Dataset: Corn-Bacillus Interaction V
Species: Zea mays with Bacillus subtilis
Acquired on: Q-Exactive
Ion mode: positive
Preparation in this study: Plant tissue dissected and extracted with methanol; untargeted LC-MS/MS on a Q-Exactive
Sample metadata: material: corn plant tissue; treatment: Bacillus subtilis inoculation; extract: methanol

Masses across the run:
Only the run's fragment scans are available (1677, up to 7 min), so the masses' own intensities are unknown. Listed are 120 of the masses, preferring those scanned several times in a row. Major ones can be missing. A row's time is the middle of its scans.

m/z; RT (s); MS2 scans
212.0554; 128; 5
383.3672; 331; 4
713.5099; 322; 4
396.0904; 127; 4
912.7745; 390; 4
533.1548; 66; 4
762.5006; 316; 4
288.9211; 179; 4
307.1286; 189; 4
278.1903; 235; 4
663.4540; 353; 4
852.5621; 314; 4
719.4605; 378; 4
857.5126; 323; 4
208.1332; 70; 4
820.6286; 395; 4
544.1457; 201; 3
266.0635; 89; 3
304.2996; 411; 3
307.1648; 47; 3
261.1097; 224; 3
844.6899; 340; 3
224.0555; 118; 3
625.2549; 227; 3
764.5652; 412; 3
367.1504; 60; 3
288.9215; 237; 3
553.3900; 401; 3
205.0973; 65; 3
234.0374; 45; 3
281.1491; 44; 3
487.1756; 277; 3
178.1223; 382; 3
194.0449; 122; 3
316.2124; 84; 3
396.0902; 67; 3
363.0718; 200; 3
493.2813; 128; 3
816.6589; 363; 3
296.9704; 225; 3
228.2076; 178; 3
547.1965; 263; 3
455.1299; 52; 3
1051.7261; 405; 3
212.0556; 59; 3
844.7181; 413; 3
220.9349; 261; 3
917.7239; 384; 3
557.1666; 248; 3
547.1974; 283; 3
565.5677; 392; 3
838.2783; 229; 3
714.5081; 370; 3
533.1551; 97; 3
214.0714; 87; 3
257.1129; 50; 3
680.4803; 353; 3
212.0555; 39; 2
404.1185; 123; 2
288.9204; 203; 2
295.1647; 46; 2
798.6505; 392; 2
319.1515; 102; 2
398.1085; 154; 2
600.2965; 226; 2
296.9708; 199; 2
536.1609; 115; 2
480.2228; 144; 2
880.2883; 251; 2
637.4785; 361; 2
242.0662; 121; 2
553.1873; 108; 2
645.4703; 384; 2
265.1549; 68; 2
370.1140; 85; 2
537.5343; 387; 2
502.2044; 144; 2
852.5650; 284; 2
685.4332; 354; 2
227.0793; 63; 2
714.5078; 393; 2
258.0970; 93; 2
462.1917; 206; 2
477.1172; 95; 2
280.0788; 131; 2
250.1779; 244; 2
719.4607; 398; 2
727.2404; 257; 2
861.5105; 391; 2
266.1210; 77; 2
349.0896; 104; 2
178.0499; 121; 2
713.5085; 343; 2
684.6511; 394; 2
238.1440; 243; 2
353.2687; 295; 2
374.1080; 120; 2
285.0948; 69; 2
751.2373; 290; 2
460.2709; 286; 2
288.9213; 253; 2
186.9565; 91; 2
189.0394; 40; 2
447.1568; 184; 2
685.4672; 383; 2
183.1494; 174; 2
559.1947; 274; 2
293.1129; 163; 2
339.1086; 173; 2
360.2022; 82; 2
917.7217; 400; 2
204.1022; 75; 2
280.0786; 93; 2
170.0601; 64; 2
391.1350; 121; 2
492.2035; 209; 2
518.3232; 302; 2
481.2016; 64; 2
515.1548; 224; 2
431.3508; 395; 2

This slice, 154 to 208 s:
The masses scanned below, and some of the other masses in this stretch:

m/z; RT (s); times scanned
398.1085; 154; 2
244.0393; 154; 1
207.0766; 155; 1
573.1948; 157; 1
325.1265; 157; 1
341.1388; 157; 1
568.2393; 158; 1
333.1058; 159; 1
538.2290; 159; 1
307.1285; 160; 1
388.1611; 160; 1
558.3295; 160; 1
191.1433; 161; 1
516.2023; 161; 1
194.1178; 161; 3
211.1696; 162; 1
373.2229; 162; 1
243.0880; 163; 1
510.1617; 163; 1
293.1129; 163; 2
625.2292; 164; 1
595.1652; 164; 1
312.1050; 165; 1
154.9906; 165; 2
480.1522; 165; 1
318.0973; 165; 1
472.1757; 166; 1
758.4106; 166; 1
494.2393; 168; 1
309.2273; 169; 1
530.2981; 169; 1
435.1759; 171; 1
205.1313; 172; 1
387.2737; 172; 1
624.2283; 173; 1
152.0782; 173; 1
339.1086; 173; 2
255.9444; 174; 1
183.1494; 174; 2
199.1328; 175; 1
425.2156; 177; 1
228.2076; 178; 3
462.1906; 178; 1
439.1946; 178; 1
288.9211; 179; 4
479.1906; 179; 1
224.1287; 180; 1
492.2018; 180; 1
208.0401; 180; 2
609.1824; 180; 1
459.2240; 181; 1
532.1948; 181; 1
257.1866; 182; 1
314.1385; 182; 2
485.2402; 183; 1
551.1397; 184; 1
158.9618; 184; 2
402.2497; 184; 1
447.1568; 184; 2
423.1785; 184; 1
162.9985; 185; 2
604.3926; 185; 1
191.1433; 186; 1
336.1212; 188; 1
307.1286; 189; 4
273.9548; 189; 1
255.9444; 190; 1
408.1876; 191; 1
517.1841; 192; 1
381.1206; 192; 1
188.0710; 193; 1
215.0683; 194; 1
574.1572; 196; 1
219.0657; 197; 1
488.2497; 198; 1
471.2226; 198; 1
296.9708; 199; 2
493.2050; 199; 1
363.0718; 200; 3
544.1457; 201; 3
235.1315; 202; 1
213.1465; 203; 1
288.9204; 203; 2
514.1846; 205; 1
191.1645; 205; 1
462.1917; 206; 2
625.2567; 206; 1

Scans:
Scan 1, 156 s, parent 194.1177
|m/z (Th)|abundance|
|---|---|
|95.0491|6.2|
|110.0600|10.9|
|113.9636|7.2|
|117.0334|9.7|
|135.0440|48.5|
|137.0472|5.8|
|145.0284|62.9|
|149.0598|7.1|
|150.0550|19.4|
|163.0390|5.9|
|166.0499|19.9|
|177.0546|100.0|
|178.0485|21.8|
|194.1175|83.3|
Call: Tentative composition C11H16NO2+. Some main peaks are unassigned, so the spectrum may be mixed.

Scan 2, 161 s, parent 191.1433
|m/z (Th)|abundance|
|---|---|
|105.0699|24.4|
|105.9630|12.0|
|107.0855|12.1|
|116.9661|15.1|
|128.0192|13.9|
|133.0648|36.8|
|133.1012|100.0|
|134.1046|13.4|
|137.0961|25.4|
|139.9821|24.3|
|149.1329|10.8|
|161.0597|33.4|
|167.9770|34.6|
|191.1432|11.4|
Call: Composition C13H19O+; not identified further.
Candidates for C13H18O [M+H]+, with the chance of each: 3-(4-Isopropylphenyl)isobutyraldehyde, CC(C=O)Cc1ccc(C(C)C)cc1, p=0.06 | 4-methyl-4-(4-methylphenyl)pentan-2-one, CC(=O)CC(C)(C)c1ccc(C)cc1, p=0.04 | not listed, p=0.90
Peak formulas, by exact mass: m/z 191.1432 C13H19O+ (precursor) | m/z 149.1329 C11H17+ loss of C2H2O | m/z 137.0961 C9H13O+ loss of C4H6 | m/z 133.1012 C10H13+ loss of C3H6O | m/z 133.0648 C9H9O+ loss of C4H10 | m/z 107.0855 C8H11+ loss of C5H8O | m/z 105.0699 C8H9+ loss of C5H10O

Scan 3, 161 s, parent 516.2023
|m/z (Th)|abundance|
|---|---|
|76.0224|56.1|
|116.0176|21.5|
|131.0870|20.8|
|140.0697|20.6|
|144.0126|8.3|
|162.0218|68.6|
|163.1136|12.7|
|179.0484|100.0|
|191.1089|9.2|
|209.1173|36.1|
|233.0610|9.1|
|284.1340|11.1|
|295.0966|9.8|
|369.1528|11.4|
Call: Ion C22H34N3O9S+, likely [M+H]+ of C22H33N3O9S; structure open.
Candidates for C22H33N3O9S [M+H]+, with the chance of each: CCC=CCC1C(=O)CC(SCC(NC(=O)CCC(N)C(=O)O)C(=O)NCC(=O)O)C1CC(=O)O (in silico), p=0.06 | CCC=CC(SCC(NC(=O)CCC(N)C(=O)O)C(=O)NCC(=O)O)C1C(=O)CCC1CC(=O)O (in silico), p=0.04 | not listed, p=0.90
Peak formulas, by exact mass: m/z 295.0966 C10H19N2O6S+ | m/z 284.1340 C10H22NO8+ | m/z 209.1173 C12H17O3+ | m/z 162.0218 C5H8NO3S+ | m/z 140.0697 C7H10NO2+ | m/z 76.0224 C2H6NS+

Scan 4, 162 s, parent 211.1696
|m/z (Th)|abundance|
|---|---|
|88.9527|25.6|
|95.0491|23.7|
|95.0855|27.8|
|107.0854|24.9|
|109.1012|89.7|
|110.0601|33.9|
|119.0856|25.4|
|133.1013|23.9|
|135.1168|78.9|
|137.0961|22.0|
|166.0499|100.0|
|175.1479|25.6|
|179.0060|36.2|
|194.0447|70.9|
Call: Ion C13H23O2+, likely [M+H]+ of C13H22O2; structure open.
Peak formulas, by exact mass: m/z 175.1479 C13H19+ loss of 2 H2O | m/z 137.0961 C9H13O+ loss of C4H10O | m/z 135.1168 C10H15+ loss of C3H8O2 | m/z 133.1013 C10H13+ | m/z 109.1012 C8H13+ | m/z 107.0854 C8H11+ | m/z 95.0855 C7H11+ | m/z 95.0491 C6H7O+

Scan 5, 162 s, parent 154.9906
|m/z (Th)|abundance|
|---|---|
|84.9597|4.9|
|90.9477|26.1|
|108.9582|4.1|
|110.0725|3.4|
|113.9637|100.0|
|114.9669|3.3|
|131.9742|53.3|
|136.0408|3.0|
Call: Reads as inorganic or metal-containing ion.

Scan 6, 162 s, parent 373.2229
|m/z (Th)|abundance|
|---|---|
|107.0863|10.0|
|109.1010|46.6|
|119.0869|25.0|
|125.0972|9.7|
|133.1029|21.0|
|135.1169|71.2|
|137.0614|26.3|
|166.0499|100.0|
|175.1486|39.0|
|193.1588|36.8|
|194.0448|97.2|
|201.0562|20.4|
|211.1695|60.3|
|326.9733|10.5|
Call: Tentative composition C19H33O7+.

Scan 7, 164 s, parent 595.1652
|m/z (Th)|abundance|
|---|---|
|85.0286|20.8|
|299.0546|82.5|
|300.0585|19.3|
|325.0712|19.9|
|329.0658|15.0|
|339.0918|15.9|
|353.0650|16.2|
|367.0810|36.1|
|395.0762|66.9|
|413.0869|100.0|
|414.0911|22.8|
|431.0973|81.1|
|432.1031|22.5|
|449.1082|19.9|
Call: Composition C27H31O15+; not identified further.
Peak formulas, by exact mass: m/z 449.1082 C21H21O11+ | m/z 431.0973 C21H19O10+ | m/z 413.0869 C21H17O9+ | m/z 367.0810 C20H15O7+ | m/z 353.0650 C19H13O7+ | m/z 339.0918 C12H19O11+ | m/z 329.0658 C17H13O7+ | m/z 325.0712 C18H13O6+ | m/z 299.0546 C16H11O6+ | m/z 85.0286 C4H5O2+

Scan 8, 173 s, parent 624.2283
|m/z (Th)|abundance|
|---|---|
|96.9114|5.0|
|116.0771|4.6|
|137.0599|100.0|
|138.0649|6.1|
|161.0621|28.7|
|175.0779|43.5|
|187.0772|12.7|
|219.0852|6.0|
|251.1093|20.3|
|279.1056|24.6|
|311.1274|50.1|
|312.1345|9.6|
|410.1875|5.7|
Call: Composition C29H38NO14+; not identified further. Class: 2-arylbenzofuran flavonoids.
Peak formulas, by exact mass: m/z 311.1274 C19H19O4+ | m/z 279.1056 C21H13N+• | m/z 219.0852 C9H15O6+ | m/z 137.0599 C8H9O2+

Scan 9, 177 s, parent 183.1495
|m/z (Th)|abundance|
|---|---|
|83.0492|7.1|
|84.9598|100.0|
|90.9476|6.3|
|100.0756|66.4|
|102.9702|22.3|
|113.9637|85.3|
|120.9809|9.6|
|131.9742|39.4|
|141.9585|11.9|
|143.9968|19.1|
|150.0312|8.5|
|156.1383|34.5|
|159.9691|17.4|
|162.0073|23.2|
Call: Composition C10H19N2O+; not identified further. A better scan would help confirm this. Some main peaks are unassigned, so the spectrum may be mixed.

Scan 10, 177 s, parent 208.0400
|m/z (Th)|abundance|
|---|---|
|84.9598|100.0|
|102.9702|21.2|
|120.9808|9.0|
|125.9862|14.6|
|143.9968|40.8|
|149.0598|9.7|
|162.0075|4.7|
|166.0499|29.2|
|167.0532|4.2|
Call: Probably not a sample metabolite as such: calcium adduct ion, CaC7H10N3O2+. A better scan would help confirm this.

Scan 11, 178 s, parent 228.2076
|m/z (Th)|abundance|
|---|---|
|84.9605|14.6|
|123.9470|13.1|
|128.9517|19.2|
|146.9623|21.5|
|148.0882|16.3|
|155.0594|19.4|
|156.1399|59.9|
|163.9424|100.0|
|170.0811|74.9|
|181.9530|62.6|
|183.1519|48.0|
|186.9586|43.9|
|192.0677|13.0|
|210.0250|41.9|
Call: Tentative composition C12H26N3O+. A better scan would help confirm this.

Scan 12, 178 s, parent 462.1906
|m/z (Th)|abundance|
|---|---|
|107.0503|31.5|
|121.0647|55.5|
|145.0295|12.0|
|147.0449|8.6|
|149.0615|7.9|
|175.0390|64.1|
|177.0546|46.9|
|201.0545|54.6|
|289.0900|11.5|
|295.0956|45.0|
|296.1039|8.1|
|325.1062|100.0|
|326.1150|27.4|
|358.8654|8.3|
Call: Tentative composition C27H28NO6+.
Peak formulas, by exact mass: m/z 326.1150 C19H18O5+• | m/z 325.1062 C19H17O5+ | m/z 295.0956 C18H15O4+ | m/z 201.0545 C12H9O3+ | m/z 177.0546 C10H9O3+ | m/z 175.0390 C10H7O3+ | m/z 147.0449 C9H7O2+ | m/z 121.0647 C8H9O+

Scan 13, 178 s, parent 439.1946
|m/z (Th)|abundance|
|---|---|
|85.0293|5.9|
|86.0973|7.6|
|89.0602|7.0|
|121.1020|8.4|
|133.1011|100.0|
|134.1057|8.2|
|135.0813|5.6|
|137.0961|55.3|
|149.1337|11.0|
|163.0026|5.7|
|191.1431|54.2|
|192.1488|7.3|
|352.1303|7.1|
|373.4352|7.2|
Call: Composition C22H31O9+; not identified further.
Peak formulas, by exact mass: m/z 191.1431 C13H19O+ | m/z 137.0961 C9H13O+ | m/z 135.0813 C9H11O+ | m/z 133.1011 C10H13+ | m/z 121.1020 C9H13+ | m/z 89.0602 C4H9O2+ | m/z 85.0293 C4H5O2+

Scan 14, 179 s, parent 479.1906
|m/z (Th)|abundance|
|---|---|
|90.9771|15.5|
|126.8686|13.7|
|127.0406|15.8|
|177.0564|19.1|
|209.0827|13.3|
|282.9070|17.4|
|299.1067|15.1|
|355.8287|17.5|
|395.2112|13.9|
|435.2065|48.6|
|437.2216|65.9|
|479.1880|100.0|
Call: Tentative composition C22H32NaO10+. This ion alone may not settle the call. Some main peaks are unassigned, so the spectrum may be mixed.

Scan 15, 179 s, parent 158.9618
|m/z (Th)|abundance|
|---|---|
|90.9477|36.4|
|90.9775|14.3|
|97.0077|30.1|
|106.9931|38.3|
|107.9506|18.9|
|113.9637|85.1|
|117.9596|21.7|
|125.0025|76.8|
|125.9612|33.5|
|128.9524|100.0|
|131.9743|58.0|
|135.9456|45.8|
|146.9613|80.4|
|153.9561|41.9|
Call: Reads as salt cluster ion.

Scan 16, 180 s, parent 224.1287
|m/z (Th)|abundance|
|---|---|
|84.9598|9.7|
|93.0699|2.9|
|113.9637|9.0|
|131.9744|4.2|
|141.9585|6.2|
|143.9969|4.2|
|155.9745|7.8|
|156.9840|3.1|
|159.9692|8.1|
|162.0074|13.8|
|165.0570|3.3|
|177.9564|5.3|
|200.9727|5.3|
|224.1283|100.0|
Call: Tentative composition C12H18NO3+. The call may need more than this one scan.

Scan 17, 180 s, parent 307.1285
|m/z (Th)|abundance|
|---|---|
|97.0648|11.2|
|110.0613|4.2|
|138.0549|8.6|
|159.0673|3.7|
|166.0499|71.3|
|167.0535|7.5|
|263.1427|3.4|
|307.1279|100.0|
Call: Tentative composition C15H19N2O5+. This ion alone may not settle the call.
Peak formulas, by exact mass: m/z 307.1279 C15H19N2O5+ (precursor) | m/z 166.0499 C8H8NO3+ | m/z 138.0549 C7H8NO2+ | m/z 97.0648 C6H9O+

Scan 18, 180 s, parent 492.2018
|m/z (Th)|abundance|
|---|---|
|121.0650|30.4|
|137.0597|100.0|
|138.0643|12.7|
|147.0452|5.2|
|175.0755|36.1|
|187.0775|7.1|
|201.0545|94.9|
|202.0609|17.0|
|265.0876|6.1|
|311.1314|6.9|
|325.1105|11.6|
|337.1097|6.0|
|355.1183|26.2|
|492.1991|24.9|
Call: Tentative composition C28H30NO7+.
Peak formulas, by exact mass: m/z 492.1991 C28H30NO7+ (precursor) | m/z 355.1183 C20H19O6+ | m/z 325.1105 C22H15NO2+• | m/z 201.0545 C12H9O3+ | m/z 175.0755 C11H11O2+ | m/z 137.0597 C8H9O2+ | m/z 121.0650 C8H9O+

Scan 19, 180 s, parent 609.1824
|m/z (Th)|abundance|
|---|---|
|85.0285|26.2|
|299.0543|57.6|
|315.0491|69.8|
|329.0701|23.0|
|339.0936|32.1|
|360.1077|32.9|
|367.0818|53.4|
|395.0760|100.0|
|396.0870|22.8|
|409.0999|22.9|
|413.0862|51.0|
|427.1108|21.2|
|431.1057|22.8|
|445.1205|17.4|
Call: Composition C28H33O15+; not identified further.
Peak formulas, by exact mass: m/z 445.1205 C15H25O15+ | m/z 413.0862 C21H17O9+ | m/z 409.0999 C15H21O13+ | m/z 367.0818 C20H15O7+ | m/z 339.0936 C12H19O11+ | m/z 329.0701 C10H17O12+ | m/z 315.0491 C16H11O7+ | m/z 299.0543 C16H11O6+ | m/z 85.0285 C4H5O2+

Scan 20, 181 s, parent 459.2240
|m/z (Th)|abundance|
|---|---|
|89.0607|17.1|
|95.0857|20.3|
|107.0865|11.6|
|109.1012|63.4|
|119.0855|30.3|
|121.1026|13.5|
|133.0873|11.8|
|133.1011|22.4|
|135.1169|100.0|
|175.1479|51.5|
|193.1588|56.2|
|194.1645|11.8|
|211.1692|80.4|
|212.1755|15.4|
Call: Tentatively CC1=CC(=O)CC(C)(C)C1CCC(C)OC1OC(COC(=O)CC(=O)O)C(O)C(O)C1O or a related isomer (C22H34O10, [M+H]+). Class: Fatty Acyls.
Peak formulas, by exact mass: m/z 211.1692 C13H23O2+ | m/z 193.1588 C13H21O+ | m/z 175.1479 C13H19+ | m/z 135.1169 C10H15+ | m/z 133.1011 C10H13+ | m/z 119.0855 C9H11+ | m/z 109.1012 C8H13+ | m/z 107.0865 C8H11+ | m/z 95.0857 C7H11+ | m/z 89.0607 C4H9O2+

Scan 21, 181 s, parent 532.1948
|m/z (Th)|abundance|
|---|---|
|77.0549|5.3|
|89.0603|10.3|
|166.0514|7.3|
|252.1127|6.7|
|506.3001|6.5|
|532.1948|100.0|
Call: Composition C28H31NNaO8+; not identified further. This ion alone may not settle the call.

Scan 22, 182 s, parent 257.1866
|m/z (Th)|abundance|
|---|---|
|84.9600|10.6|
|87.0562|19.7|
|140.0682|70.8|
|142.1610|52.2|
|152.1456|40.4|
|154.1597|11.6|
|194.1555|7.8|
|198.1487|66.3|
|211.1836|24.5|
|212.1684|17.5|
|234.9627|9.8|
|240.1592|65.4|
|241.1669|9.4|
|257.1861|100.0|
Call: Tentative composition C13H25N2O3+. This ion alone may not settle the call.

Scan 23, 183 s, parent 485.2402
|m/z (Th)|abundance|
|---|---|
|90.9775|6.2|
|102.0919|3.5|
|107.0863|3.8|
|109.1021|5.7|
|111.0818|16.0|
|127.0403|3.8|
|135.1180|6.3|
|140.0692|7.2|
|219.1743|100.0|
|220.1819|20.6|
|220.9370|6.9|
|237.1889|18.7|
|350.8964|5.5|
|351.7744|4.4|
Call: Ion C24H37O10+, likely [M+H]+ of C24H36O10; structure open. A better scan would help confirm this.
Peak formulas, by exact mass: m/z 220.1819 C15H24O+• | m/z 219.1743 C15H23O+ | m/z 109.1021 C8H13+

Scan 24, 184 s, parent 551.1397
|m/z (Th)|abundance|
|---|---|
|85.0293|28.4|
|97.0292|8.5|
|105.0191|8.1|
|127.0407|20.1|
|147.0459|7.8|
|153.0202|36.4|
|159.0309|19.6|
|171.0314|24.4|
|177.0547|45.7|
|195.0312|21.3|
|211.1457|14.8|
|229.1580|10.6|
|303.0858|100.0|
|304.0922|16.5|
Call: Low-mass fragments fit 105.0191 C3H5O4+, 97.0292 C5H5O2+, 85.0293 C4H5O2+.

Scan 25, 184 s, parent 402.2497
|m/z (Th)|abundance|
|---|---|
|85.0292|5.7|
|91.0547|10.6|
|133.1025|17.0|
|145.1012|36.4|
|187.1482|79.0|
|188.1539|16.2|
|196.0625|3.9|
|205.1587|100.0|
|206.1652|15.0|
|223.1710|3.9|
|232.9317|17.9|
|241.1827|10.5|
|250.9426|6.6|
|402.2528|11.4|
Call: Low-mass fragments fit 145.1012 C11H13+, 91.0547 C7H7+, 85.0292 C4H5O2+.

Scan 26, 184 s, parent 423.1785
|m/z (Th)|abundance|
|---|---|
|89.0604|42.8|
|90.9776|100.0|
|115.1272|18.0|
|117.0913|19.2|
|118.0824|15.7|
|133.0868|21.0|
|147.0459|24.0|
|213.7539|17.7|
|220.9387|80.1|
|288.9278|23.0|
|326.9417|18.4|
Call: Low-mass fragments fit 133.0868 C6H13O3+, 117.0913 C6H13O2+, 89.0604 C4H9O2+.

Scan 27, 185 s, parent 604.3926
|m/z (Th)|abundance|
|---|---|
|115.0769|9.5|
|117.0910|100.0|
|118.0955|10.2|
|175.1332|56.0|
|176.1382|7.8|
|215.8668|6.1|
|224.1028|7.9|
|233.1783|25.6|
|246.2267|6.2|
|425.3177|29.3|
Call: Tentative composition C27H58NO13+.
Peak formulas, by exact mass: m/z 233.1783 C15H23NO+• | m/z 175.1332 C9H19O3+ | m/z 117.0910 C6H13O2+

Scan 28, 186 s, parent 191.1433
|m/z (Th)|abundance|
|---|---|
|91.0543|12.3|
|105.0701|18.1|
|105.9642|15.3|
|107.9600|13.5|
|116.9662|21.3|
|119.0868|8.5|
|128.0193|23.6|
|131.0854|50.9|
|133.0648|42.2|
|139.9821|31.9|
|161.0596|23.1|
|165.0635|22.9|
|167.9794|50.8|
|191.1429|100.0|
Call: Ion C13H19O+, likely [M+H]+ of C13H18O; structure open.

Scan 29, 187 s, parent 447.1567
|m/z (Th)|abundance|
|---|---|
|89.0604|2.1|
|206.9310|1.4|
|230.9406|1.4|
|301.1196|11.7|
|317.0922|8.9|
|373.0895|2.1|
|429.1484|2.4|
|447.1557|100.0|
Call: Tentative composition C20H28N2NaO6S+. A better scan would help confirm this.
Peak formulas, by exact mass: m/z 447.1557 C20H28N2NaO6S+ (precursor) | m/z 317.0922 C14H18N2NaO3S+ | m/z 89.0604 C4H9O2+

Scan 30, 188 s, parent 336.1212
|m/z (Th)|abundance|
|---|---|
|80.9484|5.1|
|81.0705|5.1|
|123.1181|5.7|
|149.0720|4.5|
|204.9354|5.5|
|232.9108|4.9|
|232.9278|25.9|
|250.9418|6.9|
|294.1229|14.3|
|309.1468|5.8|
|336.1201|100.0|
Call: Composition C18H19NNaO4+; not identified further. This ion alone may not settle the call.

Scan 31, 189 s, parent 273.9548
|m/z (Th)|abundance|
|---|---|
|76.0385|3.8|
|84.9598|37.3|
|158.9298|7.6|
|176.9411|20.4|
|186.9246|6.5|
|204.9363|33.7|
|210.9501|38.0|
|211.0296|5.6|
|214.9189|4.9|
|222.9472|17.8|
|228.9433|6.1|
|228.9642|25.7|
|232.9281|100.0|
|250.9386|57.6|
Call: Reads as inorganic or metal-containing ion.

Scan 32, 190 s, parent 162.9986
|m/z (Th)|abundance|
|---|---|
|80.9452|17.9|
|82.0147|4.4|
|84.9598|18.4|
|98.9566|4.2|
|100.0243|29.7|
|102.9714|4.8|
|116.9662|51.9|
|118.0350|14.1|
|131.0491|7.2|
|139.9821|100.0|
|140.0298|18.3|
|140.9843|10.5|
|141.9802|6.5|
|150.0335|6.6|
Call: Reads as inorganic or metal-containing ion. A better scan would help confirm this.

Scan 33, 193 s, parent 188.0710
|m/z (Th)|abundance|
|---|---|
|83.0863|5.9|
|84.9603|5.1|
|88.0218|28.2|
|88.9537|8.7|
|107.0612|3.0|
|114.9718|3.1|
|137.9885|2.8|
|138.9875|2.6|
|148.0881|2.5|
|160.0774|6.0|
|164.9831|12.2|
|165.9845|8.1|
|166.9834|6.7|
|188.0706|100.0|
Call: Tentative composition C11H10NO2+. The call may need more than this one scan.

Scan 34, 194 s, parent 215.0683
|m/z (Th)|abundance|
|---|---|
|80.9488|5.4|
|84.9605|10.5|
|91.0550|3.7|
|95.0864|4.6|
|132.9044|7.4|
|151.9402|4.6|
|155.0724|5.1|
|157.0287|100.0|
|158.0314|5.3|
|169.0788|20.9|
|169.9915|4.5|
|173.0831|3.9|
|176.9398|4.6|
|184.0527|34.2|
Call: Composition C11H12NaO3+; not identified further. This ion alone may not settle the call.

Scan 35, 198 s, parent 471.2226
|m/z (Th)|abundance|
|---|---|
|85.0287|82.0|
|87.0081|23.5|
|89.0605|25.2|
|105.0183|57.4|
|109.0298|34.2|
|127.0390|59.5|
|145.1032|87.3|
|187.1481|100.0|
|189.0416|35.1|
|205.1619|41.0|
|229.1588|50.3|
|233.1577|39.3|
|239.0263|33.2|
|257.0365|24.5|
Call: Ion C23H35O10+, likely [M+H]+ of C23H34O10; structure open.
Peak formulas, by exact mass: m/z 229.1588 C16H21O+ | m/z 187.1481 C14H19+ | m/z 127.0390 C6H7O3+ | m/z 105.0183 C3H5O4+ | m/z 89.0605 C4H9O2+ | m/z 87.0081 C3H3O3+ | m/z 85.0287 C4H5O2+

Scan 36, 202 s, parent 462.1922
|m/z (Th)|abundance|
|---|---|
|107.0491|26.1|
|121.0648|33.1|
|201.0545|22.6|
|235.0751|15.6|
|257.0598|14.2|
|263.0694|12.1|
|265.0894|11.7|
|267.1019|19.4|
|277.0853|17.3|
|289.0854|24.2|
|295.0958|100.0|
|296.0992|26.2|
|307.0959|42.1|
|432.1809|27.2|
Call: Ion C27H28NO6+, likely [M+H]+ of C27H27NO6; structure open.
Candidates for C27H27NO6 [M+H]+, with the chance of each: COc1cc(C=CC(=O)NCCc2ccc(O)cc2)cc2c1OC(c1ccc(O)cc1)C2CO (in silico), p=0.15 | not listed, p=0.85
Peak formulas, by exact mass: m/z 432.1809 C26H26NO5+ loss of CH2O | m/z 307.0959 C19H15O4+ | m/z 295.0958 C18H15O4+ | m/z 289.0854 C19H13O3+ | m/z 277.0853 C18H13O3+ | m/z 267.1019 C17H15O3+ | m/z 265.0894 C20H11N+• | m/z 263.0694 C17H11O3+ | m/z 235.0751 C16H11O2+ | m/z 201.0545 C12H9O3+ | m/z 121.0648 C8H9O+ | m/z 107.0491 C7H7O+

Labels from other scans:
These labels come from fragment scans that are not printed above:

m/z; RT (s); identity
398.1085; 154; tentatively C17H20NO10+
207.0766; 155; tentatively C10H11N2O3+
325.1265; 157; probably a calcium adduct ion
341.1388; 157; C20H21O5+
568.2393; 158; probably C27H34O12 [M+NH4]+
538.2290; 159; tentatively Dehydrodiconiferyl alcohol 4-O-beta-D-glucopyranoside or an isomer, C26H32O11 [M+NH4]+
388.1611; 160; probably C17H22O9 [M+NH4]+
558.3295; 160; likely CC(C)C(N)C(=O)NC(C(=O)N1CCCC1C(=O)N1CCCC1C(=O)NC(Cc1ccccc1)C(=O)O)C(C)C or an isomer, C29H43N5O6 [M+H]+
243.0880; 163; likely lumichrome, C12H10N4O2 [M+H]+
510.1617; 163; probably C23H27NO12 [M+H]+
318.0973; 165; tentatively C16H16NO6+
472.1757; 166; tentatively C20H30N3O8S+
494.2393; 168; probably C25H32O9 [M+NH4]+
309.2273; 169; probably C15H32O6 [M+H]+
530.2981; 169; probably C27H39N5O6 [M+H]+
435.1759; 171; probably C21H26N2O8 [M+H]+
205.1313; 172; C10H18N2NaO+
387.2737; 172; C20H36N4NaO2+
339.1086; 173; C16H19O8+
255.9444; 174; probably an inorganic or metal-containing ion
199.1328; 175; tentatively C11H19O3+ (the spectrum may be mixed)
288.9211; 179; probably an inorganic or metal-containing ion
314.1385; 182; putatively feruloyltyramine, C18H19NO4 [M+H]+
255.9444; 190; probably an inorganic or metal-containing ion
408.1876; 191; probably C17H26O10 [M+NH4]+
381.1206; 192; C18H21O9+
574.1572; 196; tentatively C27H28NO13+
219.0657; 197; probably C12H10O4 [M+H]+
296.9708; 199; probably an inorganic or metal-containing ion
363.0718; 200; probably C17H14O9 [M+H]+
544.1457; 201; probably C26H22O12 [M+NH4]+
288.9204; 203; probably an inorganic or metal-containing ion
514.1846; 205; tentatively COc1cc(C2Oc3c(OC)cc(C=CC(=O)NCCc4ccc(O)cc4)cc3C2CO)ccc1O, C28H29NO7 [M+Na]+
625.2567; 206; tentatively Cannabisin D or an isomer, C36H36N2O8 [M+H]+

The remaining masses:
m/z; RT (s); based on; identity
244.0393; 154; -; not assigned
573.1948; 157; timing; probably [M+Na]+ of the molecule that gives 568.2393 (C27H34O12)
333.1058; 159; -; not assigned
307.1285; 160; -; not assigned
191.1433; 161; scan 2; C13H19O+
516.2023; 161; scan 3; probably C22H33N3O9S [M+H]+
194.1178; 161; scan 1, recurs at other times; tentatively C11H16NO2+ (the spectrum may be mixed) (perhaps background, or a peak's tail)
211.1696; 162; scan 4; probably C13H22O2 [M+H]+
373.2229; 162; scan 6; tentatively C19H33O7+
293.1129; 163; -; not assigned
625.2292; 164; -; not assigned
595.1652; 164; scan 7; C27H31O15+
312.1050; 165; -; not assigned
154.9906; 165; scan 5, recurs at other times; probably an inorganic or metal-containing ion (perhaps background, or a peak's tail)
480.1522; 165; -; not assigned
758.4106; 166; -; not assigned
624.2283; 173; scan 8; C29H38NO14+
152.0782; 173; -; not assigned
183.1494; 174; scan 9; probably C10H19N2O+ (the spectrum may be mixed)
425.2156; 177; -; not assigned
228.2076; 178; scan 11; tentatively C12H26N3O+
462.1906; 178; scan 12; tentatively C27H28NO6+
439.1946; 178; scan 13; C22H31O9+
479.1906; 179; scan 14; tentatively C22H32NaO10+ (the spectrum may be mixed)
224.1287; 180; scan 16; tentatively C12H18NO3+
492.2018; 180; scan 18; tentatively C28H30NO7+
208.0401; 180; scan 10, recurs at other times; probably a calcium adduct ion (perhaps background, or a peak's tail)
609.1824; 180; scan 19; C28H33O15+
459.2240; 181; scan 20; tentatively CC1=CC(=O)CC(C)(C)C1CCC(C)OC1OC(COC(=O)CC(=O)O)C(O)C(O)C1O or an isomer, C22H34O10 [M+H]+
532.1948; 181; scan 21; probably C28H31NNaO8+
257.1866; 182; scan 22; tentatively C13H25N2O3+
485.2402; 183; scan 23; probably C24H36O10 [M+H]+
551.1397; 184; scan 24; not assigned
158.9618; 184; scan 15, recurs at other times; probably a salt cluster ion (perhaps background, or a peak's tail)
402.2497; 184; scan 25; not assigned
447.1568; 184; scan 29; tentatively C20H28N2NaO6S+
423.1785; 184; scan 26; not assigned
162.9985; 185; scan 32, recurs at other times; probably an inorganic or metal-containing ion (perhaps background, or a peak's tail)
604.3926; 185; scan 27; tentatively C27H58NO13+
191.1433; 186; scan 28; probably C13H18O [M+H]+
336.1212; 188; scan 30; probably C18H19NNaO4+
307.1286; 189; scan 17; tentatively C15H19N2O5+
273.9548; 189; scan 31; probably an inorganic or metal-containing ion
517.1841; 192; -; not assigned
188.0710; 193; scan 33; tentatively C11H10NO2+
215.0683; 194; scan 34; probably C11H12NaO3+
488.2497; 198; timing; probably [M+NH4]+ of the molecule that gives 471.2226 (C23H34O10)
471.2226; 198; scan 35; probably C23H34O10 [M+H]+
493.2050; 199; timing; probably [M+Na]+ of the molecule that gives 471.2226 (C23H34O10)
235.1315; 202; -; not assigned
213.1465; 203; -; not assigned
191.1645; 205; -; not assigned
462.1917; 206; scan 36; probably C27H27NO6 [M+H]+

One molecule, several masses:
- At 158 s, 2 masses probably come from one molecule, C27H34O12: 568.2393 [M+NH4]+ and 573.1948 [M+Na]+.
- At 198 s, 3 masses probably come from one molecule, C23H34O10: 471.2226 [M+H]+, 493.2050 [M+Na]+ and 488.2497 [M+NH4]+.